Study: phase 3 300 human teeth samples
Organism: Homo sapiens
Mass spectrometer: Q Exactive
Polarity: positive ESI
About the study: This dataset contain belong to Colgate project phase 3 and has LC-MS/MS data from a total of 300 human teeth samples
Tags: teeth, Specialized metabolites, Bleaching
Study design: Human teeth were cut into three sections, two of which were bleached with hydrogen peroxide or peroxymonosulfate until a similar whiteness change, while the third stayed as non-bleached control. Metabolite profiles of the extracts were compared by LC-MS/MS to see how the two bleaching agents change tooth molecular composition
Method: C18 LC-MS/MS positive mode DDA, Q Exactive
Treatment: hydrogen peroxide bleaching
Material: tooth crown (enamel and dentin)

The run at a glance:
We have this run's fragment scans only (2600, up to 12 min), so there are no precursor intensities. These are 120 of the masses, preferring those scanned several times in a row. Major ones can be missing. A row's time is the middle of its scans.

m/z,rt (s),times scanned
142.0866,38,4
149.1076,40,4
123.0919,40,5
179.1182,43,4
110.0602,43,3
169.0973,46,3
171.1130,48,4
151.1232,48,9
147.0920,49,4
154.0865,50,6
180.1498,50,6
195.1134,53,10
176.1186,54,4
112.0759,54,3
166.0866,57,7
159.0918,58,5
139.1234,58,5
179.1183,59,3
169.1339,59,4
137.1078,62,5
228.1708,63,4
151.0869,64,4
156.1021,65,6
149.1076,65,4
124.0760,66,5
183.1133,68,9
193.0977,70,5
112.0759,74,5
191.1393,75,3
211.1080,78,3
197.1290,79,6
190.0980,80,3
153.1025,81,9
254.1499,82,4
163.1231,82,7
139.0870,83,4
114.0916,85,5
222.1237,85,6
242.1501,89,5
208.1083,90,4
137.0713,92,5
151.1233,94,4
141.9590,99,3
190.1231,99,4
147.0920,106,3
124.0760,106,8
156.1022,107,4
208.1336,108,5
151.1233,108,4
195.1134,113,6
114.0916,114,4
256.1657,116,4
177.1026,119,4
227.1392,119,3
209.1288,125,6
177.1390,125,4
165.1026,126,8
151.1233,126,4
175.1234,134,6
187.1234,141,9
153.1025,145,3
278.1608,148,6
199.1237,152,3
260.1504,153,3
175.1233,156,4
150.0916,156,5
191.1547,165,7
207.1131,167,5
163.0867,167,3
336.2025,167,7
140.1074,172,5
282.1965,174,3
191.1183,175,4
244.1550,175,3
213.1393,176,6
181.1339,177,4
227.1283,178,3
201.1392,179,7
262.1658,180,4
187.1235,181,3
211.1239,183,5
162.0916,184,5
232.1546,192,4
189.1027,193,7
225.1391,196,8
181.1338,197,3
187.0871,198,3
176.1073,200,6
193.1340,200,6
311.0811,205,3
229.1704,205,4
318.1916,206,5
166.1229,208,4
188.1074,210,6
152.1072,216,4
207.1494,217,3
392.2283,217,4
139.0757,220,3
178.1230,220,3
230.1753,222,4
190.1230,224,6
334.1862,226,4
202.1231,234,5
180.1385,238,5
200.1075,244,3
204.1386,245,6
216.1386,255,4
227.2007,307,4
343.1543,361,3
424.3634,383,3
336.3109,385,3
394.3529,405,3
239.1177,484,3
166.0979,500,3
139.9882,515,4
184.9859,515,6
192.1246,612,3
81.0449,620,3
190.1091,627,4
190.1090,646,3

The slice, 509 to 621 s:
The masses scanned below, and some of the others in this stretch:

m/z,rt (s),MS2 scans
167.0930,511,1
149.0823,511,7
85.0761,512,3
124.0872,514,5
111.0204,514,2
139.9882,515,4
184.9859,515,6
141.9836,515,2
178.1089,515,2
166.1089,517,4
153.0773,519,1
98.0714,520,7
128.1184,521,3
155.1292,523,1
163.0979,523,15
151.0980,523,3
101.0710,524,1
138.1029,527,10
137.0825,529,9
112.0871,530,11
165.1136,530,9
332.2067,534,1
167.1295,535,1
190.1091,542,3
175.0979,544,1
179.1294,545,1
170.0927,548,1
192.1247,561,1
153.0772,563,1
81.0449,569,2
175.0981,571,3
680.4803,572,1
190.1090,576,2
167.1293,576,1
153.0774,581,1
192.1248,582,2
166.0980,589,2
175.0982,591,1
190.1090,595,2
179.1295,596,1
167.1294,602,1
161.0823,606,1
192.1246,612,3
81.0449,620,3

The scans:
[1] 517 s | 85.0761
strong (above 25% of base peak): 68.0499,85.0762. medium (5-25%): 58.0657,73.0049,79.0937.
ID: Composition C4H9N2+; not identified further.
Peak formulas, by exact mass: 58.0657 = C3H8N+ (HCN lost); 68.0499 = C4H6N+ (NH3 lost); 85.0762 = C4H9N2+ (precursor)

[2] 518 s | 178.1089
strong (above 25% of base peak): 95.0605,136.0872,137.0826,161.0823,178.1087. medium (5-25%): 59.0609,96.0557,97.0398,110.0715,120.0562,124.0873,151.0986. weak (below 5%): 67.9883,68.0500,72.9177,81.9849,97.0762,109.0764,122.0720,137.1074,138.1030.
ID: Composition C8H12N5+; not identified further.
Peak formulas, by exact mass: 59.0609 = C2H7N2+; 68.0500 = C4H6N+; 95.0605 = C5H7N2+ (C3H5N3 lost); 96.0557 = C4H6N3+ (C4H6N2 lost); 110.0715 = C5H8N3+ (C3H4N2 lost); 120.0562 = C6H6N3+ (C2H6N2 lost); 124.0873 = C6H10N3+ (C2H2N2 lost); 136.0872 = C7H10N3+ (CH2N2 lost); 137.0826 = C6H9N4+ (C2H3N lost); 151.0986 = C7H11N4+ (HCN lost); 161.0823 = C8H9N4+ (NH3 lost); 178.1087 = C8H12N5+ (precursor)

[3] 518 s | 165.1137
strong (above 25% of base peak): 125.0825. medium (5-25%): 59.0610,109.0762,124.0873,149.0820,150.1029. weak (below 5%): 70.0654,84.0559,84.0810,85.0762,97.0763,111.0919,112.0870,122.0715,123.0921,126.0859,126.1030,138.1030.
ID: Composition C8H13N4+; not identified further.
Peak formulas, by exact mass: 59.0610 = C2H7N2+; 109.0762 = C6H9N2+ (C2H4N2 lost); 122.0715 = C6H8N3+ (C2H5N lost); 124.0873 = C6H10N3+ (C2H3N lost); 125.0825 = C5H9N4+ (C3H4 lost); 126.1030 = C6H12N3+ (C2HN lost); 149.0820 = C7H9N4+ (CH4 lost)

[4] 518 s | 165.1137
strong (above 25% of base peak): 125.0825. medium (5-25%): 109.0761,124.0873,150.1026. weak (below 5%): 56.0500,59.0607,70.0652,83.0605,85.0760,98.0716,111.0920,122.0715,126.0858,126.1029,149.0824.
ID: Composition C8H13N4+; not identified further.
Peak formulas, by exact mass: 109.0761 = C6H9N2+ (C2H4N2 lost); 124.0873 = C6H10N3+ (C2H3N lost); 125.0825 = C5H9N4+ (C3H4 lost); 149.0824 = C7H9N4+ (CH4 lost)

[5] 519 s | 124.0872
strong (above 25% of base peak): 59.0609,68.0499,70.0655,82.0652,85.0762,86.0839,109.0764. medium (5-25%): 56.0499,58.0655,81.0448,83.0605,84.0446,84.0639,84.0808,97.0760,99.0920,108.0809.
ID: Composition C6H10N3+; not identified further.
Peak formulas, by exact mass: 56.0499 = C3H6N+ (C3H4N2 lost); 58.0655 = C3H8N+ (C3H2N2 lost); 59.0609 = C2H7N2+ (C4H3N lost); 68.0499 = C4H6N+ (C2H4N2 lost); 70.0655 = C4H8N+ (C2H2N2 lost); 81.0448 = C4H5N2+ (C2H5N lost); 82.0652 = C5H8N+ (CH2N2 lost); 83.0605 = C4H7N2+ (C2H3N lost); 84.0808 = C5H10N+ (CN2 lost); 85.0762 = C4H9N2+ (C2HN lost); 97.0760 = C5H9N2+ (HCN lost)

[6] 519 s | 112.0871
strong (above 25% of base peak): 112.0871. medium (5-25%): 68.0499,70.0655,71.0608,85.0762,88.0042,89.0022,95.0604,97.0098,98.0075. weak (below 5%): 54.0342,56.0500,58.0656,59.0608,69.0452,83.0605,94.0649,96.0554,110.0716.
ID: Composition C5H10N3+; not identified further.
Peak formulas, by exact mass: 54.0342 = C3H4N+ (C2H6N2 lost); 56.0500 = C3H6N+ (C2H4N2 lost); 58.0656 = C3H8N+ (C2H2N2 lost); 59.0608 = C2H7N2+ (C3H3N lost); 68.0499 = C4H6N+ (CH4N2 lost); 69.0452 = C3H5N2+ (C2H5N lost); 70.0655 = C4H8N+ (CH2N2 lost); 71.0608 = C3H7N2+ (C2H3N lost); 83.0605 = C4H7N2+ (CH3N lost); 85.0762 = C4H9N2+ (HCN lost); 95.0604 = C5H7N2+ (NH3 lost); 96.0554 = C4H6N3+ (CH4 lost); 112.0871 = C5H10N3+ (precursor)

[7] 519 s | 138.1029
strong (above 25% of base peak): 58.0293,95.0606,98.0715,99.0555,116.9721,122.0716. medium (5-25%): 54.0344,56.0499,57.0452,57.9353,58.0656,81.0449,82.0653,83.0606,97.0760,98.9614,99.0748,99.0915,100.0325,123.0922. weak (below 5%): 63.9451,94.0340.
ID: Composition C7H12N3+; not identified further.
Peak formulas, by exact mass: 54.0344 = C3H4N+ (C4H8N2 lost); 56.0499 = C3H6N+ (C4H6N2 lost); 57.0452 = C2H5N2+ (C5H7N lost); 58.0656 = C3H8N+ (C4H4N2 lost); 81.0449 = C4H5N2+ (C3H7N lost); 82.0653 = C5H8N+ (C2H4N2 lost); 83.0606 = C4H7N2+ (C3H5N lost); 95.0606 = C5H7N2+ (C2H5N lost); 97.0760 = C5H9N2+ (C2H3N lost); 98.0715 = C4H8N3+ (C3H4 lost); 99.0915 = C5H11N2+ (C2HN lost); 122.0716 = C6H8N3+ (CH4 lost)

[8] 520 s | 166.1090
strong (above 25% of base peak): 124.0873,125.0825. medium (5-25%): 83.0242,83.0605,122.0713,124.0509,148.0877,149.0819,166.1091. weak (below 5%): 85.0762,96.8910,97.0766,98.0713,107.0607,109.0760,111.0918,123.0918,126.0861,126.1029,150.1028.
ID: Composition C7H12N5+; not identified further.
Peak formulas, by exact mass: 83.0605 = C4H7N2+ (C3H5N3 lost); 107.0607 = C6H7N2+ (CH5N3 lost); 122.0713 = C6H8N3+ (CH4N2 lost); 124.0873 = C6H10N3+ (CH2N2 lost); 125.0825 = C5H9N4+ (C2H3N lost); 149.0819 = C7H9N4+ (NH3 lost); 166.1091 = C7H12N5+ (precursor)

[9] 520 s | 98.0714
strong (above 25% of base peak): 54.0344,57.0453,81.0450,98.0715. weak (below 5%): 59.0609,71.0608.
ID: Composition C4H8N3+; not identified further.
Peak formulas, by exact mass: 54.0344 = C3H4N+ (CH4N2 lost); 57.0453 = C2H5N2+ (C2H3N lost); 81.0450 = C4H5N2+ (NH3 lost); 98.0715 = C4H8N3+ (precursor)

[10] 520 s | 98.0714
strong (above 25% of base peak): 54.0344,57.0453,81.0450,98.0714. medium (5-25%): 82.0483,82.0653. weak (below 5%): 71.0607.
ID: Composition C4H8N3+; not identified further.
Peak formulas, by exact mass: 54.0344 = C3H4N+ (CH4N2 lost); 57.0453 = C2H5N2+ (C2H3N lost); 81.0450 = C4H5N2+ (NH3 lost); 98.0714 = C4H8N3+ (precursor)

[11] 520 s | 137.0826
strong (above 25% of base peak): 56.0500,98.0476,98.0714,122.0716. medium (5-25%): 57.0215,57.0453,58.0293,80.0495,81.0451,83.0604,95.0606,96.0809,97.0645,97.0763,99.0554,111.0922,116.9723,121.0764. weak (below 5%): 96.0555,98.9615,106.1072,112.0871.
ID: Composition C6H9N4+; not identified further.
Peak formulas, by exact mass: 56.0500 = C3H6N+ (C3H3N3 lost); 57.0453 = C2H5N2+ (C4H4N2 lost); 80.0495 = C5H6N+ (CH3N3 lost); 81.0451 = C4H5N2+ (C2H4N2 lost); 83.0604 = C4H7N2+ (C2H2N2 lost); 95.0606 = C5H7N2+ (CH2N2 lost); 96.0555 = C4H6N3+ (C2H3N lost); 97.0763 = C5H9N2+ (CN2 lost); 98.0714 = C4H8N3+ (C2HN lost)

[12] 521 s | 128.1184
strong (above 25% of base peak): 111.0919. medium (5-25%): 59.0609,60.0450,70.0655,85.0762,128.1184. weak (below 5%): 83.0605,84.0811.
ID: Composition C6H14N3+; not identified further.
Peak formulas, by exact mass: 59.0609 = C2H7N2+ (C4H7N lost); 70.0655 = C4H8N+ (C2H6N2 lost); 83.0605 = C4H7N2+ (C2H7N lost); 85.0762 = C4H9N2+ (C2H5N lost); 111.0919 = C6H11N2+ (NH3 lost); 128.1184 = C6H14N3+ (precursor)
Possible structures for C6H13N3 [M+H]+ (probability): 2-(2-methyl-4,5-dihydroimidazol-1-yl)ethanamine, CC1=NCCN1CCN: 0.10; something else: 0.90

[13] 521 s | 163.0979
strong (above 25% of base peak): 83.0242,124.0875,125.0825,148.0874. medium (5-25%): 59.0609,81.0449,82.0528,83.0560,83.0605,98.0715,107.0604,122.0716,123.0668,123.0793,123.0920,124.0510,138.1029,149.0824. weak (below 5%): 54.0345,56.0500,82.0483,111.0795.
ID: Composition C8H11N4+; not identified further.
Peak formulas, by exact mass: 59.0609 = C2H7N2+; 81.0449 = C4H5N2+ (C4H6N2 lost); 83.0605 = C4H7N2+ (C4H4N2 lost); 98.0715 = C4H8N3+ (C4H3N lost); 107.0604 = C6H7N2+ (C2H4N2 lost); 122.0716 = C6H8N3+ (C2H3N lost); 123.0668 = C5H7N4+ (C3H4 lost); 123.0920 = C7H11N2+ (CN2 lost); 124.0875 = C6H10N3+ (C2HN lost); 125.0825 = C5H9N4+ (C3H2 lost); 149.0824 = C7H9N4+ (CH2 lost)

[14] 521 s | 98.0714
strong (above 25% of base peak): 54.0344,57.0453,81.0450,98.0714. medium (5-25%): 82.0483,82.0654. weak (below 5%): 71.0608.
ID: Composition C4H8N3+; not identified further.
Peak formulas, by exact mass: 54.0344 = C3H4N+ (CH4N2 lost); 57.0453 = C2H5N2+ (C2H3N lost); 81.0450 = C4H5N2+ (NH3 lost); 98.0714 = C4H8N3+ (precursor)

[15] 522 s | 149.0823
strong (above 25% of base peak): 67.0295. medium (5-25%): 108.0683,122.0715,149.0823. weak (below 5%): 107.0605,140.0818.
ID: Composition C7H9N4+; not identified further.
Peak formulas, by exact mass: 67.0295 = C3H3N2+ (C4H6N2 lost); 108.0683 = C6H8N2+•; 122.0715 = C6H8N3+ (HCN lost); 149.0823 = C7H9N4+ (precursor)

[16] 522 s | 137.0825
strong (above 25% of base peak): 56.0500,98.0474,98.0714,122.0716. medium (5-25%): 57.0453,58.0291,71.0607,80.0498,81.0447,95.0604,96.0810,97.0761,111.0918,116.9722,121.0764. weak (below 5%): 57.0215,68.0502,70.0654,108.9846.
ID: Composition C6H9N4+; not identified further.
Peak formulas, by exact mass: 56.0500 = C3H6N+ (C3H3N3 lost); 57.0453 = C2H5N2+ (C4H4N2 lost); 68.0502 = C4H6N+ (C2H3N3 lost); 71.0607 = C3H7N2+ (C3H2N2 lost); 80.0498 = C5H6N+ (CH3N3 lost); 81.0447 = C4H5N2+ (C2H4N2 lost); 95.0604 = C5H7N2+ (CH2N2 lost); 97.0761 = C5H9N2+ (CN2 lost); 98.0714 = C4H8N3+ (C2HN lost)

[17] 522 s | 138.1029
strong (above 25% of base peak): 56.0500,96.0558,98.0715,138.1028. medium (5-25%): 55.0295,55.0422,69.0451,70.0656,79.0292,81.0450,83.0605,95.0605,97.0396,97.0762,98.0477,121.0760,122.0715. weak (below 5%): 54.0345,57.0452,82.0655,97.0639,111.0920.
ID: Composition C7H12N3+; not identified further.
Peak formulas, by exact mass: 54.0345 = C3H4N+ (C4H8N2 lost); 55.0295 = C2H3N2+ (C5H9N lost); 56.0500 = C3H6N+ (C4H6N2 lost); 57.0452 = C2H5N2+ (C5H7N lost); 69.0451 = C3H5N2+ (C4H7N lost); 70.0656 = C4H8N+ (C3H4N2 lost); 79.0292 = C4H3N2+ (C3H9N lost); 81.0450 = C4H5N2+ (C3H7N lost); 82.0655 = C5H8N+ (C2H4N2 lost); 83.0605 = C4H7N2+ (C3H5N lost); 95.0605 = C5H7N2+ (C2H5N lost); 96.0558 = C4H6N3+ (C3H6 lost); 97.0762 = C5H9N2+ (C2H3N lost); 98.0715 = C4H8N3+ (C3H4 lost); 111.0920 = C6H11N2+ (HCN lost); 121.0760 = C7H9N2+ (NH3 lost); 122.0715 = C6H8N3+ (CH4 lost); 138.1028 = C7H12N3+ (precursor)

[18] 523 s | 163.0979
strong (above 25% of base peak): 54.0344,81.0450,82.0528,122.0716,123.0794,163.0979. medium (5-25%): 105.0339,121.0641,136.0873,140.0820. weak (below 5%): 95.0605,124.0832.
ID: Composition C8H11N4+; not identified further.
Peak formulas, by exact mass: 54.0344 = C3H4N+; 81.0450 = C4H5N2+ (C4H6N2 lost); 121.0641 = C6H7N3+•; 122.0716 = C6H8N3+ (C2H3N lost); 123.0794 = C6H9N3+•; 136.0873 = C7H10N3+ (HCN lost); 163.0979 = C8H11N4+ (precursor)

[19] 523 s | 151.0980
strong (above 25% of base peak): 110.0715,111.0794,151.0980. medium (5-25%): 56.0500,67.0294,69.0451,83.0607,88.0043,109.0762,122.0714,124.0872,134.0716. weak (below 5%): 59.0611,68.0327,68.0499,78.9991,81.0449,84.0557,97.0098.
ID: Composition C7H11N4+; not identified further.
Peak formulas, by exact mass: 56.0500 = C3H6N+ (C4H5N3 lost); 59.0611 = C2H7N2+ (C5H4N2 lost); 67.0294 = C3H3N2+ (C4H8N2 lost); 68.0499 = C4H6N+ (C3H5N3 lost); 69.0451 = C3H5N2+ (C4H6N2 lost); 81.0449 = C4H5N2+ (C3H6N2 lost); 83.0607 = C4H7N2+ (C3H4N2 lost); 84.0557 = C3H6N3+ (C4H5N lost); 109.0762 = C6H9N2+ (CH2N2 lost); 110.0715 = C5H8N3+ (C2H3N lost); 122.0714 = C6H8N3+ (CH3N lost); 124.0872 = C6H10N3+ (HCN lost); 134.0716 = C7H8N3+ (NH3 lost); 151.0980 = C7H11N4+ (precursor)

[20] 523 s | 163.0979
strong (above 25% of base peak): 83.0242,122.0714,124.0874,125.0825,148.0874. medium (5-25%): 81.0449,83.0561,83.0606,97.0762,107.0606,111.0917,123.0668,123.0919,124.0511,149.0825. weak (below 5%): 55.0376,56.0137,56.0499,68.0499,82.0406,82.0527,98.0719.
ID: Composition C8H11N4+; not identified further.
Peak formulas, by exact mass: 68.0499 = C4H6N+ (C4H5N3 lost); 81.0449 = C4H5N2+ (C4H6N2 lost); 82.0406 = C3H4N3+ (C5H7N lost); 83.0606 = C4H7N2+ (C4H4N2 lost); 97.0762 = C5H9N2+ (C3H2N2 lost); 98.0719 = C4H8N3+ (C4H3N lost); 107.0606 = C6H7N2+ (C2H4N2 lost); 122.0714 = C6H8N3+ (C2H3N lost); 123.0668 = C5H7N4+ (C3H4 lost); 123.0919 = C7H11N2+ (CN2 lost); 124.0874 = C6H10N3+ (C2HN lost); 125.0825 = C5H9N4+ (C3H2 lost); 149.0825 = C7H9N4+ (CH2 lost)

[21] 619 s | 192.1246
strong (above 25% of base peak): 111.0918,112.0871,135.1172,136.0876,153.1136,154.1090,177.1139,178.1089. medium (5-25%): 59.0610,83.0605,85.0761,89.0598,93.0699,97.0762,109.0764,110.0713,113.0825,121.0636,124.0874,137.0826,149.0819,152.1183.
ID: Best ion formula, uncertain: C9H14N5+. This scan alone may not settle the call.
Peak formulas, by exact mass: 59.0610 = C2H7N2+; 83.0605 = C4H7N2+; 85.0761 = C4H9N2+; 97.0762 = C5H9N2+ (C4H5N3 lost); 109.0764 = C6H9N2+ (C3H5N3 lost); 110.0713 = C5H8N3+ (C4H6N2 lost); 111.0918 = C6H11N2+ (C3H3N3 lost); 112.0871 = C5H10N3+ (C4H4N2 lost); 113.0825 = C4H9N4+ (C5H5N lost); 121.0636 = C6H7N3+•; 124.0874 = C6H10N3+ (C3H4N2 lost); 136.0876 = C7H10N3+ (C2H4N2 lost); 137.0826 = C6H9N4+ (C3H5N lost); 149.0819 = C7H9N4+ (C2H5N lost); 152.1183 = C8H14N3+ (CN2 lost); 153.1136 = C7H13N4+ (C2HN lost); 154.1090 = C6H12N5+ (C3H2 lost); 178.1089 = C8H12N5+ (CH2 lost)

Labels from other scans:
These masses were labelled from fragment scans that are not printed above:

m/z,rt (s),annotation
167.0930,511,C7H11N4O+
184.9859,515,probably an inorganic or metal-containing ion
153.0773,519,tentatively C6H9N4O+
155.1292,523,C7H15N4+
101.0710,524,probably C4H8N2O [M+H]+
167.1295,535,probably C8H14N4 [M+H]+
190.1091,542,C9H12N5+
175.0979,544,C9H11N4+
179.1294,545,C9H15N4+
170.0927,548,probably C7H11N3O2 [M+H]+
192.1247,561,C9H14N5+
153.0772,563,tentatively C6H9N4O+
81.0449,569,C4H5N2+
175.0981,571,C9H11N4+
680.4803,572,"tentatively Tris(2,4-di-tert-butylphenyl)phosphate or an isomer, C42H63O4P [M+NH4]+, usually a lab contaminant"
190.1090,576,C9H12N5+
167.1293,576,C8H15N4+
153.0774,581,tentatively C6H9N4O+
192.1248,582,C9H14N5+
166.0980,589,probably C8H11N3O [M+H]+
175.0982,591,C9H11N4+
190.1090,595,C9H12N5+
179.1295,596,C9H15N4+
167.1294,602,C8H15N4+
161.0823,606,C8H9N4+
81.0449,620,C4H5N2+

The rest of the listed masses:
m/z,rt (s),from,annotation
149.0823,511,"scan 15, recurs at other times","C7H9N4+ (perhaps background, or a peak's tail)"
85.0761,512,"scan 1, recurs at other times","C4H9N2+ (perhaps background, or a peak's tail)"
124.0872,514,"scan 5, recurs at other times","C6H10N3+ (perhaps background, or a peak's tail)"
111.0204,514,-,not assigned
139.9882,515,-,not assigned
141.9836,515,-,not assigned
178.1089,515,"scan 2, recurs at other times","C8H12N5+ (perhaps background, or a peak's tail)"
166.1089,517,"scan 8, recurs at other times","C7H12N5+ (perhaps background, or a peak's tail)"
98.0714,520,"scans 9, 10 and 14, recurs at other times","C4H8N3+ (perhaps background, or a peak's tail)"
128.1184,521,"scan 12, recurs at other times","C6H14N3+ (perhaps background, or a peak's tail)"
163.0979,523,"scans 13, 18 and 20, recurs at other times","C8H11N4+ (perhaps background, or a peak's tail)"
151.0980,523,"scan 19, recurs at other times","C7H11N4+ (perhaps background, or a peak's tail)"
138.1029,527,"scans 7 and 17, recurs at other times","C7H12N3+ (perhaps background, or a peak's tail)"
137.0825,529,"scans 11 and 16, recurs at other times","C6H9N4+ (perhaps background, or a peak's tail)"
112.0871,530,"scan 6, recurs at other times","C5H10N3+ (perhaps background, or a peak's tail)"
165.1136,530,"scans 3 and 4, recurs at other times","C8H13N4+ (perhaps background, or a peak's tail)"
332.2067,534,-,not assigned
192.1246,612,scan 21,tentatively C9H14N5+